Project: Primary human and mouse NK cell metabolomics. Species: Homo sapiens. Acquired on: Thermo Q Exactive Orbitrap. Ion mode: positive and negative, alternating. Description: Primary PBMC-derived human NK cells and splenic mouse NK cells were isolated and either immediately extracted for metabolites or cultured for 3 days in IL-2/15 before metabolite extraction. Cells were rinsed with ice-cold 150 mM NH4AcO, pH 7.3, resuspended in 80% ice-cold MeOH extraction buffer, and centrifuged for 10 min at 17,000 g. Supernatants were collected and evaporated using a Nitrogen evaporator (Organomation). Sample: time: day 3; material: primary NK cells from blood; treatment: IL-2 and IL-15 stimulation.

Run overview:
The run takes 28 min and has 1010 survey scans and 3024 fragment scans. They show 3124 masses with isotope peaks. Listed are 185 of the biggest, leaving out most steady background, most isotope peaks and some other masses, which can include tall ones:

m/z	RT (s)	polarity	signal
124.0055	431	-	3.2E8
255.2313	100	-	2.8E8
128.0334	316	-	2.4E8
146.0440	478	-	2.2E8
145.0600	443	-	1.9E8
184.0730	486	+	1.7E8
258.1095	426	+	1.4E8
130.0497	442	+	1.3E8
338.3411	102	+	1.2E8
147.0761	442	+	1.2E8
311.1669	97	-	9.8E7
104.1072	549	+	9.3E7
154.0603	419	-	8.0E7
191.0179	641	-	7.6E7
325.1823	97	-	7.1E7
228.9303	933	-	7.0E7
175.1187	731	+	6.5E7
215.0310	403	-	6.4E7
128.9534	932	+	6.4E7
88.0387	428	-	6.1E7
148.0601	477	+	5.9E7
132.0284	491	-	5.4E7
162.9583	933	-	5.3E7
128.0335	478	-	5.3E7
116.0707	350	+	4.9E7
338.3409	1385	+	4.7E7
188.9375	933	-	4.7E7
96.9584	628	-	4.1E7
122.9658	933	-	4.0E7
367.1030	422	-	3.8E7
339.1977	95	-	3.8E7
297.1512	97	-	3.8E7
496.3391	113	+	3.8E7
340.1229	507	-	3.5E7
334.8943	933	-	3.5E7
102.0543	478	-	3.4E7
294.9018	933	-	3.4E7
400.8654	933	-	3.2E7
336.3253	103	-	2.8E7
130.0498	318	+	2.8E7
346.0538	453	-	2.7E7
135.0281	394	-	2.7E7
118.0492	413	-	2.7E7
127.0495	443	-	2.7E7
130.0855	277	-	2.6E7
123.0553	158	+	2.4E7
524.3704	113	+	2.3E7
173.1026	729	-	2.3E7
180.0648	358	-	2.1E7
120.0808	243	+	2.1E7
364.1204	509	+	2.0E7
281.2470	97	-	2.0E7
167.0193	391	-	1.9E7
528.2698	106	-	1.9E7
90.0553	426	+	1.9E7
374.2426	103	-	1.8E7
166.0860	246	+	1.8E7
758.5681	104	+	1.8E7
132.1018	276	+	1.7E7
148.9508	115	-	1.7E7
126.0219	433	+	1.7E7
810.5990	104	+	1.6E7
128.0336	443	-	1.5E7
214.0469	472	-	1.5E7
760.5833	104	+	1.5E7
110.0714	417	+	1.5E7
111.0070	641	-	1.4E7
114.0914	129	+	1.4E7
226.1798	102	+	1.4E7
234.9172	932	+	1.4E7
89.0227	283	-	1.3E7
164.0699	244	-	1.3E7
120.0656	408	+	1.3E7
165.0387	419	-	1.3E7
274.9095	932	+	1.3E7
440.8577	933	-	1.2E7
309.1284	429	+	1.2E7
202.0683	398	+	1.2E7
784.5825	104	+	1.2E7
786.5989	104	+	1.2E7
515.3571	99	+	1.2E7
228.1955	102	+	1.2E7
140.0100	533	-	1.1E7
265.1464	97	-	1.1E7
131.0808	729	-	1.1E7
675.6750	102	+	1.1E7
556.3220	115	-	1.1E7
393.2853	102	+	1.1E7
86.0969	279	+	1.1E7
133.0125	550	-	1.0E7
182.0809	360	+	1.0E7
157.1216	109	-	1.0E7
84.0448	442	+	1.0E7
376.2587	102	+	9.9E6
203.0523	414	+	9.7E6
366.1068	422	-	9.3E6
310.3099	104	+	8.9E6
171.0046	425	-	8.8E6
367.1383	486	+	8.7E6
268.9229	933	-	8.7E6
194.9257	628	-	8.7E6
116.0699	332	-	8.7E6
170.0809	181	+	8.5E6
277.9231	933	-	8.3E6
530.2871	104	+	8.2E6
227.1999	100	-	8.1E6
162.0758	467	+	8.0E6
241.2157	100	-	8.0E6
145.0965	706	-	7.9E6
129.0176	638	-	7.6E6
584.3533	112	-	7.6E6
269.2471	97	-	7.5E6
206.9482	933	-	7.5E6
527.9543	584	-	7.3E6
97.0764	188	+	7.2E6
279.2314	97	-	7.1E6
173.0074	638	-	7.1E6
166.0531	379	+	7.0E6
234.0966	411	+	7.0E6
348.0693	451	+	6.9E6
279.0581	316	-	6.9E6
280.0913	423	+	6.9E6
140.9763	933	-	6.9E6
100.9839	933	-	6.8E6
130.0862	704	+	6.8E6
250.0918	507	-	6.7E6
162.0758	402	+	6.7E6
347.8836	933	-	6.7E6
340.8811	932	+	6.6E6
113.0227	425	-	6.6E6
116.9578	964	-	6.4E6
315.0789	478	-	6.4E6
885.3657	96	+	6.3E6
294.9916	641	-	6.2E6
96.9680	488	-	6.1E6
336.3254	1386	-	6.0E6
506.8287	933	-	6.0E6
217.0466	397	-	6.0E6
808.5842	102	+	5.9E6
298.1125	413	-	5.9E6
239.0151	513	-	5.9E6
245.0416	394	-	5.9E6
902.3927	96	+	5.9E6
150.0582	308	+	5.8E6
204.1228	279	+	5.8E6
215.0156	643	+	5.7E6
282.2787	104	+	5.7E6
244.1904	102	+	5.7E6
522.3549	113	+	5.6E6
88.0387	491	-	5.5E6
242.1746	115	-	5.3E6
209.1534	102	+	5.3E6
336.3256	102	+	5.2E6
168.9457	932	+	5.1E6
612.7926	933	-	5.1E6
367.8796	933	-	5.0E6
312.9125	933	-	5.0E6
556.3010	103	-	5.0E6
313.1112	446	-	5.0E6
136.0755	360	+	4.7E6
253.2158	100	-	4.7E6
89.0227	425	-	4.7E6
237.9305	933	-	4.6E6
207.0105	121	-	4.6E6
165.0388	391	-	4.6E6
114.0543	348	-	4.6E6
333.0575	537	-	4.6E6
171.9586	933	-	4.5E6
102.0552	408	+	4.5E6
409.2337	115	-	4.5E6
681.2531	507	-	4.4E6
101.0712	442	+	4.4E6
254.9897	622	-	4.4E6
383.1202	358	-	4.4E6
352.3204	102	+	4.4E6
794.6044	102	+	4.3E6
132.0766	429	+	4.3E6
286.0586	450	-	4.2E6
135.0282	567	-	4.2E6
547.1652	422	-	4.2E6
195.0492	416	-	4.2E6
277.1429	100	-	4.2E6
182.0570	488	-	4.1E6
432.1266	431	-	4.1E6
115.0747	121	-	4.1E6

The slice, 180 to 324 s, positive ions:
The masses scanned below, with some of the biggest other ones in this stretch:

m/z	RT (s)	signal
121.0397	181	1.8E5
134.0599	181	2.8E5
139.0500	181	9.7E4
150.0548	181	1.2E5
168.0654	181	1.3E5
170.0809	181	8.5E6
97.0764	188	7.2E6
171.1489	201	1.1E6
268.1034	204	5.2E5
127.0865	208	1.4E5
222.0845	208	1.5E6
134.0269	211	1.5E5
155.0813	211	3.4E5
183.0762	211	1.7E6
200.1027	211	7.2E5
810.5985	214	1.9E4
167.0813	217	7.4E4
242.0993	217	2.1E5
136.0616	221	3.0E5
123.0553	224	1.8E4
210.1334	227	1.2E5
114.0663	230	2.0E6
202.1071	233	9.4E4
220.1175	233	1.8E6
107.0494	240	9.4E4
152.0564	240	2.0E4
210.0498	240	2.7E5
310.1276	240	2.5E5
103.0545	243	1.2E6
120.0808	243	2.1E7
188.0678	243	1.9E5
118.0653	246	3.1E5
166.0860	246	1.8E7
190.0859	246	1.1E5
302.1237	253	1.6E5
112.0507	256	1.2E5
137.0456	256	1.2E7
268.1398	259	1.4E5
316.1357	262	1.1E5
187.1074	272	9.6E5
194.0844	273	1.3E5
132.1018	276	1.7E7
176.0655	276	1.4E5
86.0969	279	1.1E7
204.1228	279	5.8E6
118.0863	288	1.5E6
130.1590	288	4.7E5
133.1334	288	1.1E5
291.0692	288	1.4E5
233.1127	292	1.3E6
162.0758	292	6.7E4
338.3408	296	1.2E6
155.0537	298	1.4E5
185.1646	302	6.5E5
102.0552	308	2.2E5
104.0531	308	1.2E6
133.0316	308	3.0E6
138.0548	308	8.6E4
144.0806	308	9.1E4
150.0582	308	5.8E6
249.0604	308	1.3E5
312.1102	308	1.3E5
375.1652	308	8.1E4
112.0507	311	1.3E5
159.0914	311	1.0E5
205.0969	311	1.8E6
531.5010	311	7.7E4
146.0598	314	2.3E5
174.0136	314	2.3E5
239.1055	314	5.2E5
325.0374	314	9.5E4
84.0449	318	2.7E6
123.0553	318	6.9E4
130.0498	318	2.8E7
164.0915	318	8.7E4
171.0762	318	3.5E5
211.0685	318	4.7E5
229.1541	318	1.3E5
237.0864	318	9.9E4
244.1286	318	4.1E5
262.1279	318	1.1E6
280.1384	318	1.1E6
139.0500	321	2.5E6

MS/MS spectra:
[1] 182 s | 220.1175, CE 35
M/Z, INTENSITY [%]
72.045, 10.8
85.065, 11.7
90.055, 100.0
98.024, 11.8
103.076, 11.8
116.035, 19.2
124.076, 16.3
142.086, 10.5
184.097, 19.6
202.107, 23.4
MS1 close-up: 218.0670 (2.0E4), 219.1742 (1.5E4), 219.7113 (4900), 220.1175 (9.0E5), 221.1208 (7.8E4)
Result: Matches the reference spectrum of pantothenic acid. Formula C9H17NO5, ion [M+H]+, structure N(CCC(=O)O)C(=O)C(O)C(C)(C)CO. (Organic oxygen compounds > Organooxygen compounds).
Peaks:
  72.045 C3H6NO+
  85.065 C5H9O+
  90.055 C3H8NO2+
  98.024 C4H4NO2+
  103.076 C5H11O2+
  116.035 C4H6NO3+
  124.076 C7H10NO+
  142.086 C7H12NO2+ (loss of C2H6O3)
  184.097 C9H14NO3+ (loss of 2 H2O)
  202.107 C9H16NO4+ (loss of H2O)

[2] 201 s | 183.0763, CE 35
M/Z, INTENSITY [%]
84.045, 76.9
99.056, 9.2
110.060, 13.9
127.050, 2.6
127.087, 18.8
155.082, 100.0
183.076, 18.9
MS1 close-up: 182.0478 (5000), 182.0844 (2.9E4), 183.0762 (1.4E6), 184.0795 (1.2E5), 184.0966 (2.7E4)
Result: Composition C8H11N2O3+; not identified further. Likely class: Carboxylic acids and derivatives.
Peaks:
  84.045 C4H6NO+ (loss of C4H5NO2)
  99.056 C4H7N2O+ (loss of C4H4O2)
  110.060 C6H8NO+ (loss of C2H3NO2)
  127.087 C6H11N2O+ (loss of C2O2)
  155.082 C7H11N2O2+ (loss of CO)
  183.076 C8H11N2O3+ (precursor)

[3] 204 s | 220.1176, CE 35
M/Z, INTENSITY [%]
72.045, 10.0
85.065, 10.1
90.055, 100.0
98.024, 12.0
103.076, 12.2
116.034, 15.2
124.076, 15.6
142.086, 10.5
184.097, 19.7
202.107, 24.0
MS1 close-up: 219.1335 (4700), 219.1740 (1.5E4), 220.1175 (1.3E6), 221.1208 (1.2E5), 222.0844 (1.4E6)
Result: C9H17NO5, seen as [M+H]+. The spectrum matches pantothenic acid, CC(C)(CO)C(O)C(=O)NCCC(=O)O (MSI level 2). A positional isomer or stereoisomer could give the same spectrum. Compound class: Organooxygen compounds.
Peaks:
  72.045 C3H6NO+
  85.065 C5H9O+
  90.055 C3H8NO2+
  98.024 C4H4NO2+
  103.076 C5H11O2+
  116.034 C4H6NO3+
  124.076 C7H10NO+
  142.086 C7H12NO2+ (loss of C2H6O3)
  184.097 C9H14NO3+ (loss of 2 H2O)
  202.107 C9H16NO4+ (loss of H2O)

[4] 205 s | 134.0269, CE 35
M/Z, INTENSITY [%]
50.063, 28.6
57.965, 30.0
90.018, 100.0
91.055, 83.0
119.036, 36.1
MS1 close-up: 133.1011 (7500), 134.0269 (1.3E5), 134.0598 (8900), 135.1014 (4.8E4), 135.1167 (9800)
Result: Best ion formula, uncertain: C4H8NO2S+. Much of the strong signal is not assigned to this ion.

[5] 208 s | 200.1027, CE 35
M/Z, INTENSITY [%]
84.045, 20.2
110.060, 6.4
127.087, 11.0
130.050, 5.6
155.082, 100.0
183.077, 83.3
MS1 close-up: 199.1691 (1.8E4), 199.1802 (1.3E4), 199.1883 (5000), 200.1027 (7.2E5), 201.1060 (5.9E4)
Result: Composition C8H14N3O3+; not identified further. Likely class: Carboxylic acids and derivatives.
Ranked candidates for C8H13N3O3 [M+H]+:
  3-[(2S,5S)-5-methyl-3,6-dioxopiperazin-2-yl]propanamide, CC1NC(=O)C(CCC(N)=O)NC1=O, p=0.27
  not listed, p=0.73
Peaks:
  84.045 C4H6NO+
  110.060 C6H8NO+ (loss of C2H6N2O2)
  127.087 C6H11N2O+ (loss of C2H3NO2)
  130.050 C5H8NO3+ (loss of C3H6N2)
  155.082 C7H11N2O2+ (loss of CH3NO)
  183.077 C8H11N2O3+ (loss of NH3)

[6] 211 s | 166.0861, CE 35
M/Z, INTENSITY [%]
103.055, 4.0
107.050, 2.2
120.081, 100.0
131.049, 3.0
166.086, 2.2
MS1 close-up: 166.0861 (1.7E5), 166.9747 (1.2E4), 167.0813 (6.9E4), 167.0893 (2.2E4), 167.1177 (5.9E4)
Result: Phenylalanine, NC(Cc1ccccc1)C(=O)O; C9H11NO2, [M+H]+. No standard was run. Likely class: Carboxylic acids and derivatives.
Ranked candidates for C9H11NO2 [M+H]+:
  Phenylalanine, NC(Cc1ccccc1)C(=O)O, p=0.94
  not listed, p=0.06
Peaks:
  103.055 C8H7+ (loss of CH5NO2)
  120.081 C8H10N+ phenylalanine immonium
  166.086 C9H12NO2+ (precursor)

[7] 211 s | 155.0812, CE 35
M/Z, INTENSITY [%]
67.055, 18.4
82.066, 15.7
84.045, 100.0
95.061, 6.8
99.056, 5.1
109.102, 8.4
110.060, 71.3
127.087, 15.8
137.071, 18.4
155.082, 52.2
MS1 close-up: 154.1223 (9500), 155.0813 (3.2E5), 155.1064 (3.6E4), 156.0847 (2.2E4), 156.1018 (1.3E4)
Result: Comes out with scan 2, which has this ion among its fragments, so it may be a piece formed before the scan. Going by this scan only: Composition C7H11N2O2+; not identified further.
Peaks:
  67.055 C5H7+ (loss of C2H4N2O2)
  82.066 C5H8N+ (loss of C2H3NO2)
  84.045 C4H6NO+ (loss of C3H5NO)
  95.061 C5H7N2+ (loss of C2H4O2)
  99.056 C4H7N2O+ (loss of C3H4O)
  110.060 C6H8NO+ (loss of CH3NO)
  127.087 C6H11N2O+ (loss of CO)
  137.071 C7H9N2O+ (loss of H2O)
  155.082 C7H11N2O2+ (precursor)

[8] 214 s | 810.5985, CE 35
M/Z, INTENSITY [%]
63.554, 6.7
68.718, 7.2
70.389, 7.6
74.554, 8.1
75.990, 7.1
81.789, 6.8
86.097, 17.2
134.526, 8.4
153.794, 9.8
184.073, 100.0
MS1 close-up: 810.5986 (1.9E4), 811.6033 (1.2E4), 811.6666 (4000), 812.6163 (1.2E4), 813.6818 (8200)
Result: C46H85NO8P+; most likely C46H84NO8P as [M+H]+. No structure assigned. Likely class: Glycerophospholipids.
Peaks:
  86.097 C5H12N+
  184.073 C5H15NO4P+

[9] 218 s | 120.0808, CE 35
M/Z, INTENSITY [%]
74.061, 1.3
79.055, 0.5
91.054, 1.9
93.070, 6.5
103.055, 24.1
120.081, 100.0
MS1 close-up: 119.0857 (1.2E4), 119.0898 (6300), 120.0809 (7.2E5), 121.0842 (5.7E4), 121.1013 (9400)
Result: Elutes with scan 6, which has this ion among its fragments, so it may be a piece formed before the scan. Without that clue: Composition C8H10N+; not identified further.
Peaks:
  91.054 C7H7+ (loss of CH3N)
  93.070 C7H9+ (loss of HCN)
  103.055 C8H7+ (loss of NH3)
  120.081 C8H10N+ (precursor)

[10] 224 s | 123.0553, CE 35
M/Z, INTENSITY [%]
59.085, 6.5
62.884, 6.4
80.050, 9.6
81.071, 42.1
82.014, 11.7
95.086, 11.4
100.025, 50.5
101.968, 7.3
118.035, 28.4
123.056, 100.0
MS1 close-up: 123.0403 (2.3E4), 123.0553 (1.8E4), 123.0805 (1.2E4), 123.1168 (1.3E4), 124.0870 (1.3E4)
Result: Small ions: 80.050 C5H6N+, 59.085 C4H11+. The spectrum may be mixed.

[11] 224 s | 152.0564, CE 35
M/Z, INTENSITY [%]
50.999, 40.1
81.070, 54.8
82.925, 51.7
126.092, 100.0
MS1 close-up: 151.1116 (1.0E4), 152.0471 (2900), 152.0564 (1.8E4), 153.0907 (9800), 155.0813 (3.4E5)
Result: Best ion formula, uncertain: C5H6N5O+. Much of the strong signal is not assigned to this ion.

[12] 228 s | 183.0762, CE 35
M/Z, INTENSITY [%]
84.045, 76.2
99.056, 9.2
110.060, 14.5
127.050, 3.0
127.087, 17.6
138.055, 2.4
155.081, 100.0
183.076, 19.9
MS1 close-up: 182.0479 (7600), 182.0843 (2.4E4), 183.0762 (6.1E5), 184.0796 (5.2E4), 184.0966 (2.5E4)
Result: This mass peaks at the same time as that of scan 5, and together they fit one molecule, C8H13N3O3, as [M+H]+ there and [M+H-NH3]+ here. The ion is then C8H11N2O3+.
Peaks:
  84.045 C4H6NO+ (loss of C4H5NO2)
  99.056 C4H7N2O+ (loss of C4H4O2)
  110.060 C6H8NO+ (loss of C2H3NO2)
  127.087 C6H11N2O+ (loss of C2O2)
  155.081 C7H11N2O2+ (loss of CO)
  183.076 C8H11N2O3+ (precursor)

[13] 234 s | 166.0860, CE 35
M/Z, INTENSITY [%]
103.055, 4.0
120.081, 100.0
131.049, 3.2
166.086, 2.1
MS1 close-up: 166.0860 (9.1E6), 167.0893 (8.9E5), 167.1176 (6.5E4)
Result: Phenylalanine, NC(Cc1ccccc1)C(=O)O; C9H11NO2, [M+H]+. No standard was run. Likely class: Carboxylic acids and derivatives.
Ranked candidates for C9H11NO2 [M+H]+:
  Phenylalanine, NC(Cc1ccccc1)C(=O)O, p=0.94
  not listed, p=0.06
Peaks:
  103.055 C8H7+ (loss of CH5NO2)
  120.081 C8H10N+ phenylalanine immonium
  166.086 C9H12NO2+ (precursor)

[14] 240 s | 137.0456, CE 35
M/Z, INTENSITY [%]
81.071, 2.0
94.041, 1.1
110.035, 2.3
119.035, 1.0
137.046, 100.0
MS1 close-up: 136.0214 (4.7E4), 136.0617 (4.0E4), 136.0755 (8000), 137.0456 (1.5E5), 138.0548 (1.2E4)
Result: C5H5N4O+; most likely C5H4N4O as [M+H]+. No structure assigned. Likely class: Imidazopyrimidines.
Ranked candidates for C5H4N4O [M+H]+:
  Hypoxanthine, Oc1ncnc2nc[nH]c12, p=0.34
  Allopurinol, Oc1ncnc2n[nH]cc12, p=0.07
  not listed, p=0.59
Peaks:
  94.041 C4H4N3+ (loss of HNCO)
  110.035 C4H4N3O+ (loss of HCN)
  119.035 C5H3N4+ (loss of H2O)
  137.046 C5H5N4O+ (precursor)

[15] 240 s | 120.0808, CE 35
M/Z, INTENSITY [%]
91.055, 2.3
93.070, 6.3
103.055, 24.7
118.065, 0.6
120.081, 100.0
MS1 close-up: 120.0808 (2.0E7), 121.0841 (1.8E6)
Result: This mass peaks at the same time as that of scan 6, which has this ion among its fragments, so it may be a piece broken off in the ion source. Going by this scan only: Composition C8H10N+; not identified further.
Peaks:
  91.055 C7H7+ (loss of CH3N)
  93.070 C7H9+ (loss of HCN)
  103.055 C8H7+ (loss of NH3)
  120.081 C8H10N+ (precursor)

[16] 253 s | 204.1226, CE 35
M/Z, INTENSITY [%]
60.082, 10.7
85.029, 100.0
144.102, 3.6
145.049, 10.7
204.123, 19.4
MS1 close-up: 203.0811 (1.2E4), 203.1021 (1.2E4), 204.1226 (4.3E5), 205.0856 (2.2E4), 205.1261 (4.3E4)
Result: Composition C9H18NO4+; not identified further. Likely class: Carboxylic acids and derivatives.
Peaks:
  60.082 C3H10N+
  85.029 C4H5O2+
  145.049 C6H9O4+ (loss of C3H9N)
  204.123 C9H18NO4+ (precursor)

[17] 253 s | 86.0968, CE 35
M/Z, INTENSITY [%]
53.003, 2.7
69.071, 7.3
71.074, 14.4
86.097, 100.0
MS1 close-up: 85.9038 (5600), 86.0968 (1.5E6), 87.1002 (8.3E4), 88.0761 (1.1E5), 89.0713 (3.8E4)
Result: Best ion formula, uncertain: C5H12N+.
Peaks:
  69.071 C5H9+ (loss of NH3)
  86.097 C5H12N+ (precursor)

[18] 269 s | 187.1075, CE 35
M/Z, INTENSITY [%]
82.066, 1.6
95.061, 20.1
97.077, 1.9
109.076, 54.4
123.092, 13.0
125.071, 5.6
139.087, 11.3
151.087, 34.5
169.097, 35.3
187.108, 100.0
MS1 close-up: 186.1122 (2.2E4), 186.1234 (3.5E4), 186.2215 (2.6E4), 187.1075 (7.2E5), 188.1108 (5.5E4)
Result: C8H15N2O3+; most likely C8H14N2O3 as [M+H]+. No structure assigned. Likely class: Azoles.
Peaks:
  95.061 C5H7N2+ (loss of C3H8O3)
  109.076 C6H9N2+ (loss of C2H6O3)
  123.092 C7H11N2+ (loss of CH2O2 + H2O)
  125.071 C6H9N2O+ (loss of C2H6O2)
  139.087 C7H11N2O+ (loss of CH4O2)
  151.087 C8H11N2O+ (loss of 2 H2O)
  169.097 C8H13N2O2+ (loss of H2O)
  187.108 C8H15N2O3+ (precursor)

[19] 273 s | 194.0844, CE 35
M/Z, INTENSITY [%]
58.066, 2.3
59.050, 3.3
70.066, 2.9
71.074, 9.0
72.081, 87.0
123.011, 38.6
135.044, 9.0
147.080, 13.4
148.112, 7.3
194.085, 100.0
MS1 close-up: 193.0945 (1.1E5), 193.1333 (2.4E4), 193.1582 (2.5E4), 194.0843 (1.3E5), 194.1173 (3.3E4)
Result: Tentatively 3-[2-hydroxypropyl(methyl)amino]propane-1-sulfonic acid, CC(O)CN(C)CCCS(=O)(=O)O or a related isomer (C7H17NO4S, [M+H-H2O]+).
Ranked candidates for C7H17NO4S [M+H-H2O]+:
  3-[2-hydroxypropyl(methyl)amino]propane-1-sulfonic acid, CC(O)CN(C)CCCS(=O)(=O)O, p=0.27
  C[N+](C)(CCO)CCCS(=O)(=O)[O-], p=0.03
  not listed, p=0.70
Peaks:
  72.081 C4H10N+
  123.011 C3H7O3S+ (loss of C4H9N)
  194.085 C7H16NO3S+ (precursor)

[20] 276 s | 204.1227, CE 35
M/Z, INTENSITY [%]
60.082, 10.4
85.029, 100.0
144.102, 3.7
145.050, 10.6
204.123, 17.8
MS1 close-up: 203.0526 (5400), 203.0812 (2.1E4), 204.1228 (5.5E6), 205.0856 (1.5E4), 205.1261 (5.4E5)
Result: Composition C9H18NO4+; not identified further. Likely class: Carboxylic acids and derivatives.
Peaks:
  60.082 C3H10N+
  85.029 C4H5O2+
  145.050 C6H9O4+ (loss of C3H9N)
  204.123 C9H18NO4+ (precursor)

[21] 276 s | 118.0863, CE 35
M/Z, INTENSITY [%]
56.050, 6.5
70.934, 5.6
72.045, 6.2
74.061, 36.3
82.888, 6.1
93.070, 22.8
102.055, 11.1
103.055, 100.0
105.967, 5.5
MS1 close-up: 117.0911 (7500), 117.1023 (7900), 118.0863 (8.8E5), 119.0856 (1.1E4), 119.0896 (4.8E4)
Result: Composition C5H12NO2+; not identified further. Much of the strong signal is not assigned to this ion.

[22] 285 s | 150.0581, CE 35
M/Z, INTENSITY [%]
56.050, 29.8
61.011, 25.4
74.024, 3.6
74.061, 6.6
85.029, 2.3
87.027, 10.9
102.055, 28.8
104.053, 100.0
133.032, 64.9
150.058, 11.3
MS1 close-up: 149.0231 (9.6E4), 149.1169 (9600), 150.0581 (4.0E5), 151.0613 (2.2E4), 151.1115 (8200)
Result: Level 2: Methionine | C5H11NO2S | [M+H]+ | CSCCC(N)C(=O)O. Belongs to Organic acids and derivatives > Carboxylic acids and derivatives.
Peaks:
  56.050 C3H6N+ (loss of C2H6O2S)
  61.011 C2H5S+ (loss of C3H7NO2)
  74.024 C2H4NO2+ (loss of C3H8S)
  74.061 C3H8NO+ (loss of C2H4OS)
  85.029 C4H5O2+
  87.027 C4H7S+ (loss of CH5NO2)
  102.055 C4H8NO2+ (loss of CH4S)
  104.053 C4H10NS+ (loss of CH2O2)
  133.032 C5H9O2S+ (loss of NH3)
  150.058 C5H12NO2S+ (precursor)

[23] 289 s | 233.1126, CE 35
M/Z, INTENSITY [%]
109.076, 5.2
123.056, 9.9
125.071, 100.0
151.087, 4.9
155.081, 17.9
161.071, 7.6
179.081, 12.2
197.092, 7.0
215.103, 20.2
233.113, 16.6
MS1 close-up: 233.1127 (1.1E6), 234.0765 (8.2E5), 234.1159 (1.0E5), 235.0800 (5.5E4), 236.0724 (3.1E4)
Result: C9H17N2O5+; most likely C9H16N2O5 as [M+H]+. No structure assigned.
Ranked candidates for C9H16N2O5 [M+H]+:
  CC(O)c1ncc(C(O)C(O)C(O)CO)[nH]1, p=0.14
  Cc1ncc(C(O)C(O)C(O)C(O)CO)[nH]1 (in silico), p=0.07
  OCC(O)C(O)C(O)C(O)Cc1cnc[nH]1 (in silico), p=0.07
  not listed, p=0.72
Peaks:
  109.076 C6H9N2+
  123.056 C6H7N2O+
  125.071 C6H9N2O+
  151.087 C8H11N2O+
  155.081 C7H11N2O2+ (loss of C2H6O3)
  161.071 C9H9N2O+
  179.081 C9H11N2O2+ (loss of 3 H2O)
  197.092 C9H13N2O3+ (loss of 2 H2O)
  215.103 C9H15N2O4+ (loss of H2O)
  233.113 C9H17N2O5+ (precursor)

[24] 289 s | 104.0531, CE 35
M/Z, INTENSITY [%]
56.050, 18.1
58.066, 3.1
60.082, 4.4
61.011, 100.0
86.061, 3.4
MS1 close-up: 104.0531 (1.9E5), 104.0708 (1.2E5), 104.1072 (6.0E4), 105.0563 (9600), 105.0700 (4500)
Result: Elutes with scan 22, whose fragments include this mass, so it may be a piece broken off in the ion source. Without that clue: Composition C4H10NS+; not identified further. Possibly formed in the source.
Peaks:
  56.050 C3H6N+ (loss of CH4S)
  60.082 C3H10N+ (loss of CS)
  61.011 C2H5S+ (loss of C2H5N)

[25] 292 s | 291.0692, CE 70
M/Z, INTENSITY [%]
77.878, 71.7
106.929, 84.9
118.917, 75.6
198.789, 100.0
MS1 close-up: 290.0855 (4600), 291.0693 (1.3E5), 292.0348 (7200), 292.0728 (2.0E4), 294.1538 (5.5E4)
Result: Composition C10H12N4NaO5+; not identified further. Another ion of the same compound would help confirm this. Much of the strong signal is not assigned to this ion.

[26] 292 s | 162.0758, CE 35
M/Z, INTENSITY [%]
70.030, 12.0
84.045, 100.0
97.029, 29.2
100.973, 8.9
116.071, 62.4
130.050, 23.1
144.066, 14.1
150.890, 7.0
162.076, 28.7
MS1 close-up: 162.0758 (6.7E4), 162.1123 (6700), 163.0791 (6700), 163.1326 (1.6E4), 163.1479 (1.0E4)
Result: Likely Glutamic acid gamma methyl ester, COC(=O)CCC(N)C(=O)O (C6H11NO4, [M+H]+). Likely class: Carboxylic acids and derivatives.
Ranked candidates for C6H11NO4 [M+H]+:
  Glutamic acid gamma methyl ester, COC(=O)CCC(N)C(=O)O, p=0.82
  not listed, p=0.18
Peaks:
  70.030 C3H4NO+ (loss of C3H8O3)
  84.045 C4H6NO+ (loss of C2H6O3)
  97.029 C5H5O2+
  116.071 C5H10NO2+ (loss of CH2O2)
  130.050 C5H8NO3+ (loss of CH4O)
  144.066 C6H10NO3+ (loss of H2O)
  162.076 C6H12NO4+ (precursor)

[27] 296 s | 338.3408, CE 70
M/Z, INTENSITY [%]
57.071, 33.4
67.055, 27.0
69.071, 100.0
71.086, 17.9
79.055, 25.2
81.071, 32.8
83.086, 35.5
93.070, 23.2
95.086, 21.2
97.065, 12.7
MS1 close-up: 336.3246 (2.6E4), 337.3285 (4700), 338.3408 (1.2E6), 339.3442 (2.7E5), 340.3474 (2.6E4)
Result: Level 3: C22H43NO | [M+H]+ | FA 22:1 amide or isomer. Belongs to fatty acid amide.
Peaks:
  57.071 C4H9+
  67.055 C5H7+
  69.071 C5H9+
  71.086 C5H11+
  81.071 C6H9+
  83.086 C6H11+
  93.070 C7H9+
  95.086 C7H11+
  97.065 C6H9O+

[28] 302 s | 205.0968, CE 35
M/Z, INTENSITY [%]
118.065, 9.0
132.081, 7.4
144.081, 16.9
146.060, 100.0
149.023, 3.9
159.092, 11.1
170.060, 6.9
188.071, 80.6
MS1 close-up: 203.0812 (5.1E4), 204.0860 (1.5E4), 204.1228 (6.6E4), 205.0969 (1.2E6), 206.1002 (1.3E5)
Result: Level 2: Tryptophan | C11H12N2O2 | [M+H]+ | c12ccccc1c(CC(N)C(=O)O)c[nH]2 The isomer O=C(O)CNCc1c[nH]c2ccccc12 fits about as well. Belongs to Indoles and derivatives.
Peaks:
  118.065 C8H8N+ (loss of C3H5NO2)
  132.081 C9H10N+ (loss of C2H3NO2)
  144.081 C10H10N+ (loss of CH3NO2)
  146.060 C9H8NO+ (loss of C2H5NO)
  159.092 C10H11N2+ (loss of CH2O2)
  170.060 C11H8NO+ (loss of H2O + NH3)
  188.071 C11H10NO2+ (loss of NH3)

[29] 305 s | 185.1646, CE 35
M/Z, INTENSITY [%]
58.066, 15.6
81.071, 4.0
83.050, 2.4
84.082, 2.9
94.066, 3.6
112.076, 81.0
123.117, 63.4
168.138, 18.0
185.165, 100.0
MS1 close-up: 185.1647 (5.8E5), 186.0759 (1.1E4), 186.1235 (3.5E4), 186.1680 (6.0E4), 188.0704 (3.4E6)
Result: Composition C10H21N2O+; not identified further.
Peaks:
  58.066 C3H8N+
  81.071 C6H9+
  94.066 C6H8N+
  112.076 C6H10NO+ (loss of C4H11N)
  123.117 C9H15+ (loss of CH6N2O)
  168.138 C10H18NO+ (loss of NH3)
  185.165 C10H21N2O+ (precursor)

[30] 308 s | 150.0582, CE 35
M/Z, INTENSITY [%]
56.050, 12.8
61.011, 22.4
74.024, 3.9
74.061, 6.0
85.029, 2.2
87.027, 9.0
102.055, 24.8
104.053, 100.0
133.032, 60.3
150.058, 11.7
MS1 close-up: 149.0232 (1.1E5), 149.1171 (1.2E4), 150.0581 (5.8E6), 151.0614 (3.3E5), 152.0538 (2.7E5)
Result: Putatively Methionine (C5H11NO2S, [M+H]+): CSCCC(N)C(=O)O Regioisomers cannot be ruled out by MS2. Class: Organic acids and derivatives > Carboxylic acids and derivatives.
Peaks:
  56.050 C3H6N+ (loss of C2H6O2S)
  61.011 C2H5S+ (loss of C3H7NO2)
  74.024 C2H4NO2+ (loss of C3H8S)
  74.061 C3H8NO+ (loss of C2H4OS)
  85.029 C4H5O2+
  87.027 C4H7S+ (loss of CH5NO2)
  102.055 C4H8NO2+ (loss of CH4S)
  104.053 C4H10NS+ (loss of CH2O2)
  133.032 C5H9O2S+ (loss of NH3)
  150.058 C5H12NO2S+ (precursor)

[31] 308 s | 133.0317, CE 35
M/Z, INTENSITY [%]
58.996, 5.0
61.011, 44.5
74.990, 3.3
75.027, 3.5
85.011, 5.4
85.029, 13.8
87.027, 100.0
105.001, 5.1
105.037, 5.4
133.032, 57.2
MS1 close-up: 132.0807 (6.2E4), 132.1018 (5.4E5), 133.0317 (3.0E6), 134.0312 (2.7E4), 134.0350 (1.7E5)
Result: This mass peaks at the same time as that of scan 22, and together they fit one molecule, C5H11NO2S, as [M+H]+ there and [M+H-NH3]+ here. So this ion is probably C5H9O2S+.
Peaks:
  58.996 C2H3S+ (loss of C3H6O2)
  61.011 C2H5S+ (loss of C3H4O2)
  85.011 C4H5S+ (loss of CH4O2)
  85.029 C4H5O2+ (loss of CH4S)
  87.027 C4H7S+ (loss of CH2O2)
  105.001 C3H5O2S+ (loss of C2H4)
  105.037 C4H9OS+ (loss of CO)
  133.032 C5H9O2S+ (precursor)

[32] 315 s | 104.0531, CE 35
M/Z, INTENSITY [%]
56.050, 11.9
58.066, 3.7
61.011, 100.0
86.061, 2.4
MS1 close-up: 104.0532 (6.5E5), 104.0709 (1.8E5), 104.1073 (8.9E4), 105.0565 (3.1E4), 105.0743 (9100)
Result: This mass peaks at the same time as that of scan 22, which has this ion among its fragments, so it may be a piece formed before the scan. From this scan alone: C4H10NS+; most likely C4H9NS as [M+H]+. No structure assigned.
Ranked candidates for C4H9NS [M+H]+:
  CSCCC=N (in silico), p=0.17
  1-(methylsulfanylmethyl)aziridine, CSCN1CC1, p=0.10
  N-(methylsulfanylmethyl)ethenamine, C=CNCSC, p=0.05
  not listed, p=0.68
Peaks:
  56.050 C3H6N+ (loss of CH4S)
  61.011 C2H5S+ (loss of C2H5N)

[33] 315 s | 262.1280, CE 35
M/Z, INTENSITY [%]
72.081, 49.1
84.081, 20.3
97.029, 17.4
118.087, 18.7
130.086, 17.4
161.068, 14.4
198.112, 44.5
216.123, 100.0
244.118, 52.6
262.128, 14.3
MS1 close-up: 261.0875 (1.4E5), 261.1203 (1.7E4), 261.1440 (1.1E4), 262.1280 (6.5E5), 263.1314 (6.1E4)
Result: Composition C11H20NO6+; not identified further. Likely class: Carboxylic acids and derivatives.
Peaks:
  72.081 C4H10N+
  84.081 C5H10N+
  97.029 C5H5O2+
  118.087 C5H12NO2+
  130.086 C6H12NO2+
  198.112 C10H16NO3+ (loss of CH2O2 + H2O)
  216.123 C10H18NO4+ (loss of CH2O2)
  244.118 C11H18NO5+ (loss of H2O)
  262.128 C11H20NO6+ (precursor)

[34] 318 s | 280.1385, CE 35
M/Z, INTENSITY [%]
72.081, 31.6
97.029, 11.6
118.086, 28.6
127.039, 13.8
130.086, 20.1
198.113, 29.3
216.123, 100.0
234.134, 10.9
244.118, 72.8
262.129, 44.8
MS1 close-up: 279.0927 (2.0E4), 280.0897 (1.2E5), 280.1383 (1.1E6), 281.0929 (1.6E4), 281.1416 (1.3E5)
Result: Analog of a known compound (CC(C)(C)C(N)C(=O)OCC(=O)C(O)C(O)C(O)CO); mass difference -14.0157, -CH2. So [M+H]+ of C11H21NO7. Probably one CH2 fewer (demethylated form or lower homolog); the site is not known. The scaffold is a hypothesis.
Peaks:
  72.081 C4H10N+
  97.029 C5H5O2+
  118.086 C5H12NO2+
  130.086 C6H12NO2+
  198.113 C10H16NO3+
  216.123 C10H18NO4+ (loss of CH2O2 + H2O)
  234.134 C10H20NO5+ (loss of CH2O2)
  244.118 C11H18NO5+ (loss of 2 H2O)
  262.129 C11H20NO6+ (loss of H2O)

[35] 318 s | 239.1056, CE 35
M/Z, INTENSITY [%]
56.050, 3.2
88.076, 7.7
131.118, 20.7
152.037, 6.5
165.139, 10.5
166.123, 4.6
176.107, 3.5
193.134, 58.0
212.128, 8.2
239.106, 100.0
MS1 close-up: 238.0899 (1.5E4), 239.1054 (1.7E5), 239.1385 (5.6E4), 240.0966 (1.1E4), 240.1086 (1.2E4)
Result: Best ion formula, uncertain: C8H19N2O4S+.

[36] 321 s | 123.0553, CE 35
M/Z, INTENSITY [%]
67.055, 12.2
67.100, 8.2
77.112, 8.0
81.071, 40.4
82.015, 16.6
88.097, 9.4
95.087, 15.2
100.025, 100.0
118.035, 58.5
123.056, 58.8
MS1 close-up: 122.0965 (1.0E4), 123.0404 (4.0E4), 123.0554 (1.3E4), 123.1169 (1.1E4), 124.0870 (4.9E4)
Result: Small ions: 67.055 C5H7+. The spectrum may be mixed.

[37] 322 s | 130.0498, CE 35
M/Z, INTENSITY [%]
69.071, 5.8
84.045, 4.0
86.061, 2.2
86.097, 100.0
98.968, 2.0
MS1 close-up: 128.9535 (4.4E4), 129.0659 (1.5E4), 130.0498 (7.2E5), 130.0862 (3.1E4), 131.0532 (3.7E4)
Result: Best ion formula, uncertain: C5H8NO3+. This spectrum alone may not be enough to confirm it. Much of the strong signal is not assigned to this ion.

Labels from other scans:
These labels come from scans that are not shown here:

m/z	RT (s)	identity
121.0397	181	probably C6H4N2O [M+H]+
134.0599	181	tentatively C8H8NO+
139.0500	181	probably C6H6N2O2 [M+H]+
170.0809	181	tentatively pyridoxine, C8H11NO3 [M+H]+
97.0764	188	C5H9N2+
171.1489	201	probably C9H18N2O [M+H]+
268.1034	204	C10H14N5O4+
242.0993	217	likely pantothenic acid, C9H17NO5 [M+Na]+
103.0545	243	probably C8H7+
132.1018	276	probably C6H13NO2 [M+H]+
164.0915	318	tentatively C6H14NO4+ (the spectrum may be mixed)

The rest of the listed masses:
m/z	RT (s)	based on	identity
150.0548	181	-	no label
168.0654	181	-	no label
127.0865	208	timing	probably an in-source fragment of the molecule that gives 183.0762 (C8H11N2O3+)
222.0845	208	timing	probably [M+Na]+ of the molecule that gives 200.1027 (C8H13N3O3)
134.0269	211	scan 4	tentatively C4H8NO2S+ (the spectrum may be mixed)
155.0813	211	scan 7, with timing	C7H11N2O2+, probably an in-source fragment of the molecule that gives 183.0762 (C8H11N2O3+)
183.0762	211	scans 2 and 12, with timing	probably [M+H-NH3]+ of the molecule that gives 200.1027 (C8H13N3O3)
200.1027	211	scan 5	C8H14N3O3+, which with 222.0845 and 183.0762 fits [M+H]+ of C8H13N3O3
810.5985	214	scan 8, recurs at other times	probably C46H84NO8P [M+H]+ (perhaps background, or a peak's tail)
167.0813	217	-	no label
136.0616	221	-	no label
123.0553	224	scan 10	no label
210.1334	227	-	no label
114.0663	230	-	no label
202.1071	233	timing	probably [M+H-H2O]+ of the molecule that gives 220.1175 (putatively pantothenic acid)
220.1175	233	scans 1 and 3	putatively pantothenic acid, C9H17NO5 [M+H]+
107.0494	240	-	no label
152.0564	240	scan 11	tentatively C5H6N5O+ (the spectrum may be mixed)
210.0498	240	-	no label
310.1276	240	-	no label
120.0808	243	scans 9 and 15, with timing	C8H10N+, probably an in-source fragment of the molecule that gives 166.0860 (Phenylalanine)
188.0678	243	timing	probably [M+Na]+ of the molecule that gives 166.0860 (Phenylalanine)
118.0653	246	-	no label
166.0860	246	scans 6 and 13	Phenylalanine, C9H11NO2 [M+H]+
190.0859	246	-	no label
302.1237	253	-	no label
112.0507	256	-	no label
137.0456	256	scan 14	probably C5H4N4O [M+H]+
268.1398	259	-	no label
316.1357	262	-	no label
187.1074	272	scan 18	probably C8H14N2O3 [M+H]+
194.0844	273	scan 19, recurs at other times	tentatively 3-[2-hydroxypropyl(methyl)amino]propane-1-sulfonic acid or an isomer, C7H17NO4S [M+H-H2O]+, usually a lab contaminant (perhaps background, or a peak's tail)
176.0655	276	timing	probably [M+2Na-H]+ of the molecule that gives 132.1018 (C6H13NO2)
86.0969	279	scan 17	tentatively C5H12N+
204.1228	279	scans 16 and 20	C9H18NO4+
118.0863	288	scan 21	probably C5H12NO2+ (the spectrum may be mixed)
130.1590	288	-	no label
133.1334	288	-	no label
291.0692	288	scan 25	probably C10H12N4NaO5+ (the spectrum may be mixed)
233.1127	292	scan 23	probably C9H16N2O5 [M+H]+
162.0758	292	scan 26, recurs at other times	likely Glutamic acid gamma methyl ester, C6H11NO4 [M+H]+ (perhaps background, or a peak's tail)
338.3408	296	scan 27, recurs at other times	tentatively FA 22:1 amide or an isomer, C22H43NO [M+H]+, usually a lab contaminant (perhaps background, or a peak's tail)
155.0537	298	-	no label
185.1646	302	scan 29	C10H21N2O+
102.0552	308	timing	probably an in-source fragment of the molecule that gives 150.0582 (putatively Methionine)
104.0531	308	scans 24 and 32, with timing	C4H10NS+, probably an in-source fragment of the molecule that gives 150.0582 (putatively Methionine)
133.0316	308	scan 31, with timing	probably [M+H-NH3]+ of the molecule that gives 150.0582 (putatively Methionine)
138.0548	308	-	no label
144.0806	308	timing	probably an in-source fragment of the molecule that gives 205.0969 (putatively Tryptophan or an isomer)
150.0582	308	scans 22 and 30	putatively Methionine, C5H11NO2S [M+H]+
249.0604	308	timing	probably [M+2Na-H]+ of the molecule that gives 205.0969 (putatively Tryptophan or an isomer)
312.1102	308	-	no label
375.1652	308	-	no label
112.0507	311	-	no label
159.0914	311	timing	probably an in-source fragment of the molecule that gives 205.0969 (putatively Tryptophan or an isomer)
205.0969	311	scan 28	putatively Tryptophan or an isomer, C11H12N2O2 [M+H]+
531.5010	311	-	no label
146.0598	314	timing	probably an in-source fragment of the molecule that gives 205.0969 (putatively Tryptophan or an isomer)
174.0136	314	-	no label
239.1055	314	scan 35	tentatively C8H19N2O4S+
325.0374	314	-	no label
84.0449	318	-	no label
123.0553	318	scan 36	no label
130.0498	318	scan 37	tentatively C5H8NO3+ (the spectrum may be mixed)
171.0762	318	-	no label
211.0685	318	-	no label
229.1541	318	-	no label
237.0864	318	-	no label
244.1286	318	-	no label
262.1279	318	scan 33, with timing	probably [M+H-H2O]+ of the molecule that gives 280.1384 (C11H21NO7)
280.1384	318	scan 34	probably C11H21NO7 [M+H]+
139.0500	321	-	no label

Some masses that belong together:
- At 211 s, 3 masses probably come from one molecule, C8H13N3O3: 200.1027 [M+H]+, 222.0845 [M+Na]+ and 183.0762 [M+H-NH3]+.
- At 233 s, 2 masses probably come from one molecule, putatively pantothenic acid (C9H17NO5): 220.1175 [M+H]+ and 202.1071 [M+H-H2O]+.
- At 246 s, 3 masses probably come from one molecule, Phenylalanine (C9H11NO2): 166.0860 [M+H]+, 188.0678 [M+Na]+ and 120.0808 fragment.
- At 276 s, 2 masses probably come from one molecule, C6H13NO2: 132.1018 [M+H]+ and 176.0655 [M+2Na-H]+.
- At 308 s, 4 masses probably come from one molecule, putatively Methionine (C5H11NO2S): 150.0582 [M+H]+, 133.0316 [M+H-NH3]+, 102.0552 fragment and 104.0531 fragment.
- At 311 s, 5 masses probably come from one molecule, putatively Tryptophan or an isomer (C11H12N2O2): 205.0969 [M+H]+, 249.0604 [M+2Na-H]+, 144.0806 fragment, 146.0598 fragment and 159.0914 fragment.
- At 318 s, 2 masses probably come from one molecule, C11H21NO7: 280.1384 [M+H]+ and 262.1279 [M+H-H2O]+.